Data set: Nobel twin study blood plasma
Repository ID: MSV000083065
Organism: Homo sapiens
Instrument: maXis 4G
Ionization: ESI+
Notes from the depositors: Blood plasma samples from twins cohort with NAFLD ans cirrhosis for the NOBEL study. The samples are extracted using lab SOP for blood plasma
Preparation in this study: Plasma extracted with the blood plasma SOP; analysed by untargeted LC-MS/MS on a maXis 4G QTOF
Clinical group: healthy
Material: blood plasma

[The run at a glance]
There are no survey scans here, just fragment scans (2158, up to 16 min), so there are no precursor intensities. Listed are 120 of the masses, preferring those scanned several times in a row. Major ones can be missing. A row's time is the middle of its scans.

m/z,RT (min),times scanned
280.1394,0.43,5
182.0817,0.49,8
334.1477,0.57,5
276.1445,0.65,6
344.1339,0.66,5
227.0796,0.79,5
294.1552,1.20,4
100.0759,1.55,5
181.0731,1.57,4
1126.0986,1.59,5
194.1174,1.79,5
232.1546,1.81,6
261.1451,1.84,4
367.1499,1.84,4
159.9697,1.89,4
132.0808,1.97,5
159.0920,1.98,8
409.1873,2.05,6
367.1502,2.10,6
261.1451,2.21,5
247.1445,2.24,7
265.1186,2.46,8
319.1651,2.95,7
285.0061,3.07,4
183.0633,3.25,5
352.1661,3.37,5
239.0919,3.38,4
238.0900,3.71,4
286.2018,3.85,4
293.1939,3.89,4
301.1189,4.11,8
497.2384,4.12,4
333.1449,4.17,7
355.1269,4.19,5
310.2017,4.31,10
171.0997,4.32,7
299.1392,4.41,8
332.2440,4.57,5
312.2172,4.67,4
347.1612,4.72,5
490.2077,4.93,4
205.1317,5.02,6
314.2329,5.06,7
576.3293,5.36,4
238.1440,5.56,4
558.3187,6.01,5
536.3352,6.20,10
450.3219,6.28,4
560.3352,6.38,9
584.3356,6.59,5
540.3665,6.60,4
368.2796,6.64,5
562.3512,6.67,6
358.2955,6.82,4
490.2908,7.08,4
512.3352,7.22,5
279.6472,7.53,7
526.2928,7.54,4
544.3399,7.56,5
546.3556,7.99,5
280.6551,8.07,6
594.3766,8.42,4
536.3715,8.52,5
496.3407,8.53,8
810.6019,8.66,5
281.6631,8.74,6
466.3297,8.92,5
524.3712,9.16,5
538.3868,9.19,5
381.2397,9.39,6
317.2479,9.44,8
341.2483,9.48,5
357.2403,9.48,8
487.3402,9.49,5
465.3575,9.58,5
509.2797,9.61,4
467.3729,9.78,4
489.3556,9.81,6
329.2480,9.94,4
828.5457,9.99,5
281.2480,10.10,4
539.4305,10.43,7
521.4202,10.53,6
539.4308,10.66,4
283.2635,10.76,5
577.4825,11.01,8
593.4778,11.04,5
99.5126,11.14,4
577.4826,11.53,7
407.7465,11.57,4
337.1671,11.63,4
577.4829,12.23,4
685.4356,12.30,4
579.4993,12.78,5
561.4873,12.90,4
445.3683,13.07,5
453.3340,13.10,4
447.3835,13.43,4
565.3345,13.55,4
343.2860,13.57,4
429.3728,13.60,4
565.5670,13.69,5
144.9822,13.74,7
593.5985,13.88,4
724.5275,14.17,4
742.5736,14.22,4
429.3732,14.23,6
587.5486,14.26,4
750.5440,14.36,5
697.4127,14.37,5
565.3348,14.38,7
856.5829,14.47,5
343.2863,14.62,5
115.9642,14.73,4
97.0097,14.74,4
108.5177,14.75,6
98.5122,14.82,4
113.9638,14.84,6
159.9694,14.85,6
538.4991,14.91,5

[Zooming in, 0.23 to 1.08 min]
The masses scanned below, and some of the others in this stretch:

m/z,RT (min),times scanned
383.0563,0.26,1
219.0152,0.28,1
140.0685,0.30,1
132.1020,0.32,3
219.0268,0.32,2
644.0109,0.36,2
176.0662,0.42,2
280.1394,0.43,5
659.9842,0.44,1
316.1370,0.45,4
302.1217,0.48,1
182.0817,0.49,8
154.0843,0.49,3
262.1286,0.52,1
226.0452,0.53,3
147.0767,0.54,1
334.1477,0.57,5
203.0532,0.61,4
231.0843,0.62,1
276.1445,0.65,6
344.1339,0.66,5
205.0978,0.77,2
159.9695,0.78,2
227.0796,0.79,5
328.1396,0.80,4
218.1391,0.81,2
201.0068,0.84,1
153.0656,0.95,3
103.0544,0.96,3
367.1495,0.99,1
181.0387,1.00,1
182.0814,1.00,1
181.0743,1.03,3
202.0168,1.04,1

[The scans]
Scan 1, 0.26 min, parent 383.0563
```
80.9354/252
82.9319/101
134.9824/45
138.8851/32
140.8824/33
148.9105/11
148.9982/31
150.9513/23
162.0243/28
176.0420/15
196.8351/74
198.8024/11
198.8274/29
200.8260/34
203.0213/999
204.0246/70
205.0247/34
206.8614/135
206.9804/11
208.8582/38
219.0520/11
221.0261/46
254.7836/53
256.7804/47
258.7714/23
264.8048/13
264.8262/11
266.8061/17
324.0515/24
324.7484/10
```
Likely inorganic or metal-containing ion. Confidence 0.80.

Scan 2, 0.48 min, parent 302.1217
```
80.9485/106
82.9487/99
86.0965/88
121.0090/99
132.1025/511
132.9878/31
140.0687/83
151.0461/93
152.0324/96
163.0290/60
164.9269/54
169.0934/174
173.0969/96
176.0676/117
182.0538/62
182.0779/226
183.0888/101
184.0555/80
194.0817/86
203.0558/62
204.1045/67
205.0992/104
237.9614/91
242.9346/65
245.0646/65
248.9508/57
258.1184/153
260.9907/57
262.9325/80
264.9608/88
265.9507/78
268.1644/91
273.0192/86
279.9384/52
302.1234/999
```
Mass differences fit C6H10O5 to 140.0687. Fragments with one fitting formula: 132.1025 C6H14NO2+, 86.0965 C5H12N+. Possible markers: 86.0965 (leucine or isoleucine immonium). Formula: undetermined. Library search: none.

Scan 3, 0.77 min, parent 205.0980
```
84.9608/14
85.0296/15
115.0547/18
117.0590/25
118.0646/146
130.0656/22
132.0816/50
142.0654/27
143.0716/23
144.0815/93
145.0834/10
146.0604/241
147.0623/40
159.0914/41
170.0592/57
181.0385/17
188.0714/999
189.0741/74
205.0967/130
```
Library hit: Tryptophan; C11H12N2O2; [M+H]+; C(c1c[nH]c2ccccc12)C(N)C(=O)O. The spectrum does not separate it from O=C(O)CNCc1c[nH]c2ccccc12.
Peak assignments:
- 115.0547 C9H7+
- 118.0646 C8H8N+
- 130.0656 C9H8N+
- 132.0816 C9H10N+
- 142.0654 C10H8N+
- 144.0815 C10H10N+
- 146.0604 C9H8NO+
- 159.0914 C10H11N2+
- 188.0714 C11H10NO2+
- 205.0967 precursor

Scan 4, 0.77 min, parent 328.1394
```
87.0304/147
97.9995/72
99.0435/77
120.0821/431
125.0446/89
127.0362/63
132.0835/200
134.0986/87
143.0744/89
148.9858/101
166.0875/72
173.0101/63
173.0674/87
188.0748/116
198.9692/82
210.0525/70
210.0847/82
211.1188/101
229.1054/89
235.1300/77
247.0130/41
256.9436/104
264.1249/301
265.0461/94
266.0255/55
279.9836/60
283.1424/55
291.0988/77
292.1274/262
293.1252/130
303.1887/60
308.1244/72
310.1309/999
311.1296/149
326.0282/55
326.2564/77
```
Ion formula C15H22NO7+; adduct and structure open. This scan alone may not settle the call.

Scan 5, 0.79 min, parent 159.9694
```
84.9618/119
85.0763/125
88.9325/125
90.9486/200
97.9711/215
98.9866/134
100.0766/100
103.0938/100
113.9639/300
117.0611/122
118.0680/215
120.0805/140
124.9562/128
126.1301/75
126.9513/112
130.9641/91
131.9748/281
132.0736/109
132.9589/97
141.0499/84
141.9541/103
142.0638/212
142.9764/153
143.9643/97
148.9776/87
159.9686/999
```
Likely inorganic or metal-containing ion. Confidence 0.65.

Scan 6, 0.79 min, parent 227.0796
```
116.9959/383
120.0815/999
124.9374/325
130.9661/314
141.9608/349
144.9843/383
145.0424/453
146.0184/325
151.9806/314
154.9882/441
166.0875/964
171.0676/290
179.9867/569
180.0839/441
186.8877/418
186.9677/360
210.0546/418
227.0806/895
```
Comes out with scan 3, and together they fit one molecule, C11H12N2O2, as [M+H]+ there and [M+Na]+ here. That would make the ion C11H12N2NaO2+.

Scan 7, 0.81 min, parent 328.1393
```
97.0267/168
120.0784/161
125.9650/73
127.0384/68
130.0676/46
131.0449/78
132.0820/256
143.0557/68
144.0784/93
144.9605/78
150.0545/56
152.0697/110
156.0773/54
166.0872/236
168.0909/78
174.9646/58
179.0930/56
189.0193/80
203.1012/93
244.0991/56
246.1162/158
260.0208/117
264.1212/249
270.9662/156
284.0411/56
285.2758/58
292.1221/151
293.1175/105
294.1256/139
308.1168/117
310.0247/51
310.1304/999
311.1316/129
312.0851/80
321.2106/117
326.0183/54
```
C15H22NO7+; most likely C15H21NO7 as [M+H]+. No structure assigned.

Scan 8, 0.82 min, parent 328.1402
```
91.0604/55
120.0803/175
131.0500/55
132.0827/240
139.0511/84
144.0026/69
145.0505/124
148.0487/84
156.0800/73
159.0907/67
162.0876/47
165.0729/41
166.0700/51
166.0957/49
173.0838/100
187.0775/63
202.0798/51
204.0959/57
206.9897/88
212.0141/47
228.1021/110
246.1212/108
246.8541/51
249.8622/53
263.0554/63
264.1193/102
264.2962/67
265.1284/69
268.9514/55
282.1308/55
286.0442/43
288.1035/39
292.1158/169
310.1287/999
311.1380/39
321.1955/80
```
Best ion formula, uncertain: C15H22NO7+. Confidence 0.51.
Peak assignments:
- 120.0803 C8H10N+
- 131.0500 C9H7O+
- 145.0505 C6H9O4+
- 173.0838 C11H11NO+•
- 228.1021 C14H14NO2+
- 310.1287 C15H20NO6+

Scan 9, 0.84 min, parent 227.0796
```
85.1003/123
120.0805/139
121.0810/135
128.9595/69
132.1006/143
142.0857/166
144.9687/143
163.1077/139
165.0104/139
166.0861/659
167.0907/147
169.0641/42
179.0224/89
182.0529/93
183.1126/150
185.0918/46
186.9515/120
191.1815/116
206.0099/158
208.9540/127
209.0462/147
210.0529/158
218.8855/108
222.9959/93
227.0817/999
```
Comes out with scan 3, and together they fit one molecule, C11H12N2O2, as [M+H]+ there and [M+Na]+ here. Without that clue: Mass differences fit NH3 to 210.0529. Fragments with one fitting formula: 163.1077 C6H15N2O3+, 120.0805 C8H10N+. Possible markers: 120.0805 (phenylalanine immonium). Formula: undetermined. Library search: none.

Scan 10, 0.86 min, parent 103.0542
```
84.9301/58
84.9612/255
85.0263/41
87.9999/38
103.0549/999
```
Ion formula C8H7+; adduct and structure open. May be an in-source fragment.

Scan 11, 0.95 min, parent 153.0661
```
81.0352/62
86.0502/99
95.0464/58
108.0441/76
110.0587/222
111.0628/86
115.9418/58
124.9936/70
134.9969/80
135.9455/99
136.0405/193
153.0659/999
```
C7H9N2O2+; most likely C7H8N2O2 as [M+H]+. No structure assigned.

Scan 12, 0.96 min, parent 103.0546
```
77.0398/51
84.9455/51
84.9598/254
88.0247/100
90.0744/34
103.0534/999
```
Best ion formula, uncertain: C8H7+. This scan alone may not settle the call.

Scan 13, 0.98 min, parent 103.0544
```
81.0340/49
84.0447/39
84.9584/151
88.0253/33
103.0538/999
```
Best ion formula, uncertain: C8H7+. May be an in-source fragment.

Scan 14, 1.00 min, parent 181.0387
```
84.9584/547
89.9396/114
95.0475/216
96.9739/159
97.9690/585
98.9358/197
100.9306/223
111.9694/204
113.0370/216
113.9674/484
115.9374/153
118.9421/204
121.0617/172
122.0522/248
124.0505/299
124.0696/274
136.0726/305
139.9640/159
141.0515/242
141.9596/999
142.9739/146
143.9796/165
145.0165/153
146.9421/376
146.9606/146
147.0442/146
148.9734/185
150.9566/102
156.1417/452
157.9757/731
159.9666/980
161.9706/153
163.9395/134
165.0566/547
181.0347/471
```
Likely inorganic or metal-containing ion. Confidence 0.65.

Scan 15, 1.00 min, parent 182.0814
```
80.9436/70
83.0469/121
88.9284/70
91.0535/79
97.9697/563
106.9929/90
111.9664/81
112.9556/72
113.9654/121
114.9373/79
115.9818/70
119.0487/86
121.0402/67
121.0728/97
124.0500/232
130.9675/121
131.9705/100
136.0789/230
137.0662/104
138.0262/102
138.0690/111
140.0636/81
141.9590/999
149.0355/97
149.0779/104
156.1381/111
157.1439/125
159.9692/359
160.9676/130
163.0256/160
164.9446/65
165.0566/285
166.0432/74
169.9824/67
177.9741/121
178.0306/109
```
Best ion formula, uncertain: C9H12NO3+. Much of the strong signal is not assigned to this ion.

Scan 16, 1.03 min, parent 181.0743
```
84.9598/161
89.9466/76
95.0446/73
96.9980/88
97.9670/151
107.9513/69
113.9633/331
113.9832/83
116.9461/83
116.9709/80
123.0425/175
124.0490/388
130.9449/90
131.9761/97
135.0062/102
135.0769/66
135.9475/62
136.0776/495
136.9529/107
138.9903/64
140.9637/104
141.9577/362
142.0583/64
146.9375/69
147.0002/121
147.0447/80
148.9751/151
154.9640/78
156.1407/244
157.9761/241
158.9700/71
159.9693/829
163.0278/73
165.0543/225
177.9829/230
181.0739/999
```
Likely inorganic or metal-containing ion. This scan alone may not settle the call. Confidence 0.78.

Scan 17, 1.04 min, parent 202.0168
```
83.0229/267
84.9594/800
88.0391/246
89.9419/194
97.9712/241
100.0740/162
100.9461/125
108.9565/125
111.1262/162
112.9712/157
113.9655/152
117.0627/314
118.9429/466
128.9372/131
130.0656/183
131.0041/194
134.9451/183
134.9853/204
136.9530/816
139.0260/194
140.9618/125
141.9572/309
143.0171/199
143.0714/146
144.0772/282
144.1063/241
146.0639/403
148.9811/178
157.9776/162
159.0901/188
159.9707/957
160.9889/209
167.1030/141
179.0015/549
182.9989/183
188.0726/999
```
Mass differences fit C3H6 to 159.9707. Fragments with one fitting formula: 88.0391 C3H6NO2+. Formula: undetermined. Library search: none.

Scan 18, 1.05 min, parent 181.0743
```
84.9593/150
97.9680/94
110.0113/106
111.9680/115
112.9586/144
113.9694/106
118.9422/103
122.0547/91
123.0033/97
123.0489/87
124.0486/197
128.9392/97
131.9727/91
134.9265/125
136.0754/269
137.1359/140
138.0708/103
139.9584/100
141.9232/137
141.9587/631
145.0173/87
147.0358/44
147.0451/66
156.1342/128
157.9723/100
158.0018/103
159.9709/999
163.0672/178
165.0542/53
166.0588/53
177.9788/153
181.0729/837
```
Likely inorganic or metal-containing ion. This scan alone may not settle the call. Confidence 0.78.

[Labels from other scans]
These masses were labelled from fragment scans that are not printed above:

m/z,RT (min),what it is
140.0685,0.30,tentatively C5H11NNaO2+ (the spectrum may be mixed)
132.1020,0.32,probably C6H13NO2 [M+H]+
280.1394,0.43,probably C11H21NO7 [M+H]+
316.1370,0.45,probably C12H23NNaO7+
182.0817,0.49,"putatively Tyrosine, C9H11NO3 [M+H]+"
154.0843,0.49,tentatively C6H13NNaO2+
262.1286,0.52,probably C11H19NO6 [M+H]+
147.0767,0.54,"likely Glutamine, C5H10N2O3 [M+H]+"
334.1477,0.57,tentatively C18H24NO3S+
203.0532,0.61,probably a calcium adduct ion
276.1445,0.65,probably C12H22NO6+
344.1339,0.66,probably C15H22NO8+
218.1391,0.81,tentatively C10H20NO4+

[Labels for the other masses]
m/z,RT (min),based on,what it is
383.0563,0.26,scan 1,probably an inorganic or metal-containing ion
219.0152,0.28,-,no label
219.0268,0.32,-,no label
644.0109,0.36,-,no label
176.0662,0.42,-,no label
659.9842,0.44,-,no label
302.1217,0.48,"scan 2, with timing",probably [M+Na]+ of the molecule that gives 280.1394 (C11H21NO7)
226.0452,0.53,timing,probably [M+2Na-H]+ of the molecule that gives 182.0817 (putatively Tyrosine)
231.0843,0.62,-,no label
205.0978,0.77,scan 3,"putatively Tryptophan or an isomer, C11H12N2O2 [M+H]+"
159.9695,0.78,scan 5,probably an inorganic or metal-containing ion
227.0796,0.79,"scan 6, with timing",probably [M+Na]+ of the molecule that gives 205.0978 (putatively Tryptophan or an isomer)
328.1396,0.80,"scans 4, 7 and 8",probably C15H21NO7 [M+H]+
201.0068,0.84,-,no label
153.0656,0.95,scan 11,probably C7H8N2O2 [M+H]+
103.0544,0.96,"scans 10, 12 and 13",probably C8H7+
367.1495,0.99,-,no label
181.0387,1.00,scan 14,probably an inorganic or metal-containing ion
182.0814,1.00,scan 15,tentatively C9H12NO3+ (the spectrum may be mixed)
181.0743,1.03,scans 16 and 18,probably an inorganic or metal-containing ion
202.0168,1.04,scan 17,no label

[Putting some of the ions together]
- At 0.43 min, 2 masses probably come from one molecule, C11H21NO7: 280.1394 [M+H]+ and 302.1217 [M+Na]+.
- At 0.49 min, 2 masses probably come from one molecule, putatively Tyrosine (C9H11NO3): 182.0817 [M+H]+ and 226.0452 [M+2Na-H]+.
- At 0.77 min, 2 masses probably come from one molecule, putatively Tryptophan or an isomer (C11H12N2O2): 205.0978 [M+H]+ and 227.0796 [M+Na]+.